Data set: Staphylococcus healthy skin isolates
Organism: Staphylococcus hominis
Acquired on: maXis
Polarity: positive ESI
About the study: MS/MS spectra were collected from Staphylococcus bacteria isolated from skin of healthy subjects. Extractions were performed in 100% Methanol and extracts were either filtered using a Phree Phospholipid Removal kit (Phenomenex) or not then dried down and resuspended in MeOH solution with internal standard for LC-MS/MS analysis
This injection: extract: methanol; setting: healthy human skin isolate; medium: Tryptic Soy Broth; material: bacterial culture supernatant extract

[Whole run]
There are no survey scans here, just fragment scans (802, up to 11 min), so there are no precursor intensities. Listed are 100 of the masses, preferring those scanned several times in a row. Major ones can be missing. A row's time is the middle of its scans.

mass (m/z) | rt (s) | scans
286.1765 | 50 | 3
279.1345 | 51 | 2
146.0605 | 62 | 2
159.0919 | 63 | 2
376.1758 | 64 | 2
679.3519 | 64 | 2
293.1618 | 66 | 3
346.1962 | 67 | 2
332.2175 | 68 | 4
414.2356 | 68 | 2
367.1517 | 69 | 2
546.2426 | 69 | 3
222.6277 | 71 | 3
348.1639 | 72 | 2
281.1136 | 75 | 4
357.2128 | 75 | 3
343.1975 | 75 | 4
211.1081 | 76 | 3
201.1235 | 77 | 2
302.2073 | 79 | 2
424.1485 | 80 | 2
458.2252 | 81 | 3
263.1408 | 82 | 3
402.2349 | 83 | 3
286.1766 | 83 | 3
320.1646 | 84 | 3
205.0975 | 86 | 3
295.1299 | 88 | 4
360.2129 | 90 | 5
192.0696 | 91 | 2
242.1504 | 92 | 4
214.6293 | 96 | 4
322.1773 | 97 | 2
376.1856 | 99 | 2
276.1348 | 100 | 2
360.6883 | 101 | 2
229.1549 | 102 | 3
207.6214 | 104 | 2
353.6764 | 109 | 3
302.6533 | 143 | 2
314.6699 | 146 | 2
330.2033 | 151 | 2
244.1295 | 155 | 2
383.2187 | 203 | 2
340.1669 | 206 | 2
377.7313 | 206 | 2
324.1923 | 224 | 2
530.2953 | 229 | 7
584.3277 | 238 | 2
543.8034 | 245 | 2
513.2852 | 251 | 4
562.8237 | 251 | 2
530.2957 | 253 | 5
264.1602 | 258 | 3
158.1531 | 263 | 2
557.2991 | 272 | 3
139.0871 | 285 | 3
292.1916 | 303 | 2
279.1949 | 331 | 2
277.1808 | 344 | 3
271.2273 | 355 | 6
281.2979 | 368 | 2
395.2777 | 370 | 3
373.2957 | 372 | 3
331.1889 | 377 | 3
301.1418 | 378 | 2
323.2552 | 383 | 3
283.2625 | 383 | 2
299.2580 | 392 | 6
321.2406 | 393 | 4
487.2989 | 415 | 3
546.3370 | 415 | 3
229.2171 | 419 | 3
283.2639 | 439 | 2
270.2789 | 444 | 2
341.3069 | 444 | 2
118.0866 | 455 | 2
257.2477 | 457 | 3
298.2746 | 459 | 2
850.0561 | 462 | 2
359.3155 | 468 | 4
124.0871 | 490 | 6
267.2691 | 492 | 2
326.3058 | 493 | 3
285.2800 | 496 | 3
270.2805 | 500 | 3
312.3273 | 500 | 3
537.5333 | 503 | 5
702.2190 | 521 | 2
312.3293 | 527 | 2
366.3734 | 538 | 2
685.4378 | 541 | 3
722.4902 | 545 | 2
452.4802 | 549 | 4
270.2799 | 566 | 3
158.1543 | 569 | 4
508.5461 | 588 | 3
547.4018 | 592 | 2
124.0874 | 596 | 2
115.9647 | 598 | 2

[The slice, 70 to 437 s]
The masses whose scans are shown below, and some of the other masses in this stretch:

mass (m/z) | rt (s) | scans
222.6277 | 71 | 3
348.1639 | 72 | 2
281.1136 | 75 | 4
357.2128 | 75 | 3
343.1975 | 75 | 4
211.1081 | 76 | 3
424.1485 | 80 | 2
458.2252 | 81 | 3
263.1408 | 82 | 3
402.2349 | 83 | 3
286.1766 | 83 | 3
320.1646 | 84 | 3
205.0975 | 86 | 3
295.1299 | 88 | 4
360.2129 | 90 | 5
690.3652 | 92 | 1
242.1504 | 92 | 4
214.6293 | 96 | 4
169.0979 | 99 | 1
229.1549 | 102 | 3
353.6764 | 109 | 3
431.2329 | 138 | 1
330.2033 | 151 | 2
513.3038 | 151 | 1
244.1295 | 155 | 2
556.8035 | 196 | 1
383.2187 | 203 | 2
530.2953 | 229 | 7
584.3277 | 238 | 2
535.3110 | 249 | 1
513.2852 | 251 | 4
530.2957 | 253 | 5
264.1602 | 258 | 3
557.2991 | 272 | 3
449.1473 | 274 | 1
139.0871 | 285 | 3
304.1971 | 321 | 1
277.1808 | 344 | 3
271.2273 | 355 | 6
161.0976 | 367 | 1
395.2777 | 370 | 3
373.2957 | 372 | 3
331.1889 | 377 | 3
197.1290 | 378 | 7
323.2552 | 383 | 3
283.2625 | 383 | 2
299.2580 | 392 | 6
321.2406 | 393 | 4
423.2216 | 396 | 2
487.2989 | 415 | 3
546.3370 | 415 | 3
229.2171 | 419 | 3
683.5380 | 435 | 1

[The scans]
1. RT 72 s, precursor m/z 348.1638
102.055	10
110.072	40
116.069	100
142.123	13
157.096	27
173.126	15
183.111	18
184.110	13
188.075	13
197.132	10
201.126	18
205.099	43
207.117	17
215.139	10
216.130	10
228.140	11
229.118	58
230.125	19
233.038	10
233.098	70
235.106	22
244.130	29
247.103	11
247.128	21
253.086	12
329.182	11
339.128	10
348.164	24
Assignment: Fragments with one fitting formula: 116.069 C5H10NO2+, 102.055 C4H8NO2+. No formula scored well. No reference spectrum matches.

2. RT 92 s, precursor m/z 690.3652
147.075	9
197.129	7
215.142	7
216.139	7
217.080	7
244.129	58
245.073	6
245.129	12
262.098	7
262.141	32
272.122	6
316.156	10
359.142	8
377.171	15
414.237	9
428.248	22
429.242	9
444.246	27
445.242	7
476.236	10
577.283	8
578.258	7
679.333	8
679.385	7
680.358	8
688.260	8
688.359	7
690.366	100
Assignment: Ion formula probably C29H52N7O12+. Another ion of the same compound would help confirm this. Confidence 0.67.
Peaks: 690.366 = C29H52N7O12+ (precursor); 216.139 = C14H18NO+; 215.142 = C15H19O+; 197.129 = C10H17N2O2+

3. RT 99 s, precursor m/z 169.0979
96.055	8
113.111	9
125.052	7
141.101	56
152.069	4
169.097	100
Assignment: Ion formula probably C8H13N2O2+. Confidence 0.62.
Peaks: 169.097 = C8H13N2O2+ (precursor); 152.069 = C8H10NO2+ (loss of NH3); 141.101 = C7H13N2O+ (loss of CO)
Structure candidates for C8H12N2O2 [M+H]+, most likely first: 1-(1-methylcyclopropyl)piperazine-2,5-dione, CC1(N2CC(=O)NCC2=O)CC1: 7%; N-(1-cyclopropyl-2-oxopyrrolidin-3-yl)formamide, O=CNC1CCN(C2CC2)C1=O: 3%; 6-oxo-1,7-diazaspiro[4.4]nonane-1-carbaldehyde, O=CN1CCCC12CCNC2=O: 3%; not listed: 87%

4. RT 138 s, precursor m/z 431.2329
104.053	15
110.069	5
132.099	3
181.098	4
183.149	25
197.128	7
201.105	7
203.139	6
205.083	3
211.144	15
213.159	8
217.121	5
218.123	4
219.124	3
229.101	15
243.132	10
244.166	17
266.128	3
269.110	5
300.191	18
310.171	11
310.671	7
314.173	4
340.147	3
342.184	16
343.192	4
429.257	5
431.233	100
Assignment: C19H35N4O5S+; most likely C19H34N4O5S as [M+H]+. No structure assigned. Confidence 0.91. Class: Polypeptides. This scan alone may not settle the call.
Peaks: 431.233 = C19H35N4O5S+ (precursor); 342.184 = C16H28N3O3S+ (loss of C3H7NO2); 300.191 = C14H26N3O4+; 269.110 = C16H17N2S+; 266.128 = C16H16N3O+; 244.166 = C11H22N3O3+; 243.132 = C11H19N2O4+; 217.121 = C14H17O2+; 213.159 = C11H21N2O2+; 211.144 = C11H19N2O2+; 205.083 = C7H13N2O5+; 203.139 = C9H19N2O3+; 201.105 = C9H17N2OS+; 197.128 = C10H17N2O2+; 183.149 = C10H19N2O+; 181.098 = C9H13N2O2+; 110.069 = C5H8N3+; 104.053 = C4H10NS+

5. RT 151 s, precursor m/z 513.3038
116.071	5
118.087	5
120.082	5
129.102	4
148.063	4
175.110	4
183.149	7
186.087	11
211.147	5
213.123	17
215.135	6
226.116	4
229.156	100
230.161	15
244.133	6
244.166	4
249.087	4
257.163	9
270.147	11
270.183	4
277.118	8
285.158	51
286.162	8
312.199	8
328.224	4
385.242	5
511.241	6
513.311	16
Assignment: Ion formula probably C23H41N6O7+. This scan alone may not settle the call. Confidence 0.72.
Peaks: 285.158 = C12H21N4O4+; 244.133 = C15H18NO2+; 213.123 = C10H17N2O3+; 211.147 = C16H19+; 186.087 = C7H12N3O3+; 183.149 = C10H19N2O+; 129.102 = C6H13N2O+; 120.082 = C8H10N+; 118.087 = C5H12NO2+; 116.071 = C5H10NO2+

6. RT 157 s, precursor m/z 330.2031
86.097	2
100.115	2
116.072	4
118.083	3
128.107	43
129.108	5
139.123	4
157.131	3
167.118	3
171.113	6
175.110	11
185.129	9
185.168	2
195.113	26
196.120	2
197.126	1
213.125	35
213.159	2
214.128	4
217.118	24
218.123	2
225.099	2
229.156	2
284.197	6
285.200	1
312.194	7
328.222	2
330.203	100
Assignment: Ion formula probably C15H28N3O5+. Confidence 0.77.
Peaks: 330.203 = C15H28N3O5+ (precursor); 312.194 = C15H26N3O4+ (loss of H2O); 284.197 = C14H26N3O3+ (loss of CH2O2); 217.118 = C9H17N2O4+; 213.125 = C10H17N2O3+; 195.113 = C10H15N2O2+; 185.129 = C9H17N2O2+; 171.113 = C8H15N2O2+; 167.118 = C9H15N2O+; 139.123 = C8H15N2+; 128.107 = C7H14NO+; 116.072 = C5H10NO2+

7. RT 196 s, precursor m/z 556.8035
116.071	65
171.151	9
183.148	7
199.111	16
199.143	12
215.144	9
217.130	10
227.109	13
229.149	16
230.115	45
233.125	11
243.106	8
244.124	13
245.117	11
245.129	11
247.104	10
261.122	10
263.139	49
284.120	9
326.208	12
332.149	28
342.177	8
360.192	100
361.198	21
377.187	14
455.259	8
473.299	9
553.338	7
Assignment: Fragments with one fitting formula: 116.071 C5H10NO2+. No formula scored well. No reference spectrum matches.

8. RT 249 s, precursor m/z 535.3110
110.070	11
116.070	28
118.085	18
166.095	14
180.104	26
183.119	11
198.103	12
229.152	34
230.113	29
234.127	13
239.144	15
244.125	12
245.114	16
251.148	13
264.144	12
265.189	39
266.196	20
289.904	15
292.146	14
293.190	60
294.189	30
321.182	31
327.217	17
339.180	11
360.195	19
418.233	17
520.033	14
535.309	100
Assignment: Fragments with one fitting formula: 118.085 C5H12NO2+, 116.070 C5H10NO2+. No formula scored well. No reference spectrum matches.

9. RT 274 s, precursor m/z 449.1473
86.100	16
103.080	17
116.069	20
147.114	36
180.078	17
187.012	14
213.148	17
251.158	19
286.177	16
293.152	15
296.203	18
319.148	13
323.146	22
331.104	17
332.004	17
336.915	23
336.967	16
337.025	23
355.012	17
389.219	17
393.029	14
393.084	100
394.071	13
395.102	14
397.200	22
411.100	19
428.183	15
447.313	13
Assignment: Precursor loses C4H8 to 393.084. Fragments with one fitting formula: 116.069 C5H10NO2+. No formula scored well. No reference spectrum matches.

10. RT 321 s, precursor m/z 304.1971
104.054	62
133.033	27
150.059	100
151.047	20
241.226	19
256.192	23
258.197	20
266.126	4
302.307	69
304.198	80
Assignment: [M+H]+ of C15H29NO3S, probably 2-(decanoylamino)-4-methylsulfanylbutanoic acid, CCCCCCCCCC(=O)NC(CCSC)C(=O)O. Confidence 0.83. Class: Carboxylic acids and derivatives.
Peaks: 256.192 = C14H26NO3+ (loss of CH4S); 150.059 = C5H12NO2S+ (piece *NC(CCSC)C(=O)O); 133.033 = C5H9O2S+ (piece *C(CCSC)C(=O)O); 104.054 = C4H10NS+
Structure candidates for C15H29NO3S [M+H]+, most likely first: 2-(decanoylamino)-4-methylsulfanylbutanoic acid, CCCCCCCCCC(=O)NC(CCSC)C(=O)O: 83%; not listed: 17%

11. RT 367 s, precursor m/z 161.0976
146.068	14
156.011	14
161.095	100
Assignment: Ion formula probably C11H13O+. Possibly formed in the source.

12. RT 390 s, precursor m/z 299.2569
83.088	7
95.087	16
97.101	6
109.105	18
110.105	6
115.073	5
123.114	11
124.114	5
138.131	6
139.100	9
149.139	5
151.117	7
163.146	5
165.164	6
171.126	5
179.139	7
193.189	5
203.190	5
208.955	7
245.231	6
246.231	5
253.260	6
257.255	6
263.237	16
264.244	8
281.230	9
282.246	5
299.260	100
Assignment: Ion formula probably C18H35O3+.

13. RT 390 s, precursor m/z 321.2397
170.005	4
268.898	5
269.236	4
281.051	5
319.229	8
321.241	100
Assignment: Ion formula probably C18H34NaO3+. Another ion of the same compound would help confirm this.

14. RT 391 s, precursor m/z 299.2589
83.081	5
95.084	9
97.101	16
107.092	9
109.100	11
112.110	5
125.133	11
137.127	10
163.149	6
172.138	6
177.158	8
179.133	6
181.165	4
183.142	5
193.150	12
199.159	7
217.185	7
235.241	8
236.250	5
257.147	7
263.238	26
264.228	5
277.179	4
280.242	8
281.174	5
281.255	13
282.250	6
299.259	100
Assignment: Ion formula probably C18H35O3+.

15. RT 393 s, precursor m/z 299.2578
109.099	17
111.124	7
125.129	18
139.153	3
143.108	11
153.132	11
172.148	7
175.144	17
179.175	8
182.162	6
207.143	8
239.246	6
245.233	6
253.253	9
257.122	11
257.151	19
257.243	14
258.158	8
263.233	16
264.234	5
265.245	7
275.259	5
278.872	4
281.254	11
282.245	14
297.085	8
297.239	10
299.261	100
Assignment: Ion formula probably C18H35O3+.

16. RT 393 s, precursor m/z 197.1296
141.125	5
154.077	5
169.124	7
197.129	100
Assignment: Ion formula probably C10H17N2O2+. This scan alone may not settle the call.

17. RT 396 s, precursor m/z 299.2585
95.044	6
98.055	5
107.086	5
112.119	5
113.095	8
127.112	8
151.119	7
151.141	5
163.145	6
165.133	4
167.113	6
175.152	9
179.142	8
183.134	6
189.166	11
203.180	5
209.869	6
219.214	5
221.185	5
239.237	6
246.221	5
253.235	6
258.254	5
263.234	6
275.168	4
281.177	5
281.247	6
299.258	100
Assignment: Ion formula probably C18H35O3+. This scan alone may not settle the call.

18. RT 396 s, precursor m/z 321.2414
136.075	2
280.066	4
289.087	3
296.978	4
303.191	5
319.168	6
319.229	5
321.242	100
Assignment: Ion formula probably C18H34NaO3+. Another ion of the same compound would help confirm this.

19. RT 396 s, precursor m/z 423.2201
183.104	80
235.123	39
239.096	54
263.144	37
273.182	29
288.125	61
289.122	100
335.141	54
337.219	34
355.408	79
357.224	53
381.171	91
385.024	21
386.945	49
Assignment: Precursor loses C3H6 to 381.171, C3H2O3 to 337.219. No formula scored well. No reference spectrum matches.

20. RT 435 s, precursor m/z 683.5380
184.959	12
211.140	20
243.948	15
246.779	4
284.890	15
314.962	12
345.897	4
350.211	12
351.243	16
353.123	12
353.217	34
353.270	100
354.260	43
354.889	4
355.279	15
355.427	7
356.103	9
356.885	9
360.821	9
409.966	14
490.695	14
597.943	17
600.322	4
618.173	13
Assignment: Ion formula probably C38H76NaO8+. This scan alone may not settle the call.

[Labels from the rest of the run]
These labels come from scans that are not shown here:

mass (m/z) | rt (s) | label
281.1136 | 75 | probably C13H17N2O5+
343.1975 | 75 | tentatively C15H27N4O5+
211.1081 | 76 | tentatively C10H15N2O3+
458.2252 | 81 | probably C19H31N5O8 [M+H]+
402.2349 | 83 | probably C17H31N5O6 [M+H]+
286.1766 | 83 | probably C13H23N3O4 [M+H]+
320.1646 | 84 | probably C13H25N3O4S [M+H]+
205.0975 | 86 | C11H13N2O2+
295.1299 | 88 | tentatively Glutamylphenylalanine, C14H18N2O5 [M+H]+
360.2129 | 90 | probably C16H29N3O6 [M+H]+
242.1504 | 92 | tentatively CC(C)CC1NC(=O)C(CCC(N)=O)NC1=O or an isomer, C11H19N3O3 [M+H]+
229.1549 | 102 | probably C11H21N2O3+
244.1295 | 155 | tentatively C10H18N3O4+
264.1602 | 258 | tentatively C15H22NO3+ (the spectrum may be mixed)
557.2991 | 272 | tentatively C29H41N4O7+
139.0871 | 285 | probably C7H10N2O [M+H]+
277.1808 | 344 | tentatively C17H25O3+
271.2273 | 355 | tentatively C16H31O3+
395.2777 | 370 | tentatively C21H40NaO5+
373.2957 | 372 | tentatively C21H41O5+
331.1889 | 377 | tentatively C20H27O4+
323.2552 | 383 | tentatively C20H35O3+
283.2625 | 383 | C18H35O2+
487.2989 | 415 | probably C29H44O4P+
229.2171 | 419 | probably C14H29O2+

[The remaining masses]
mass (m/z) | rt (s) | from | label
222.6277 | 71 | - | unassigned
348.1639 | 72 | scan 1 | unassigned
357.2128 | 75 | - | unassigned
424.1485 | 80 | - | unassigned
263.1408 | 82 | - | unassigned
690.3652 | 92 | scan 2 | tentatively C29H52N7O12+
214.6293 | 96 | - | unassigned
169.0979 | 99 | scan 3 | tentatively C8H13N2O2+
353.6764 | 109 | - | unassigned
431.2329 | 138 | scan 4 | probably C19H34N4O5S [M+H]+
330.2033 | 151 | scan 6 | tentatively C15H28N3O5+
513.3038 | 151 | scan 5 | tentatively C23H41N6O7+
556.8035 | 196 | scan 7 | unassigned
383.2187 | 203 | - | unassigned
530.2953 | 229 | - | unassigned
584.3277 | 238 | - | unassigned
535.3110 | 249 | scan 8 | unassigned
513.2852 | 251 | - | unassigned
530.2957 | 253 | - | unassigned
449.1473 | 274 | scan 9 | unassigned
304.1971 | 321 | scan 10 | likely 2-(decanoylamino)-4-methylsulfanylbutanoic acid, C15H29NO3S [M+H]+
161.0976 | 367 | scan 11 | tentatively C11H13O+
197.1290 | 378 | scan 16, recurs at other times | tentatively C10H17N2O2+ (perhaps background, or a peak's tail)
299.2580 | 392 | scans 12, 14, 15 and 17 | tentatively C18H35O3+
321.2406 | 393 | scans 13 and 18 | tentatively C18H34NaO3+
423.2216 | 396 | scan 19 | unassigned
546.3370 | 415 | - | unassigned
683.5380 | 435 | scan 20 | tentatively C38H76NaO8+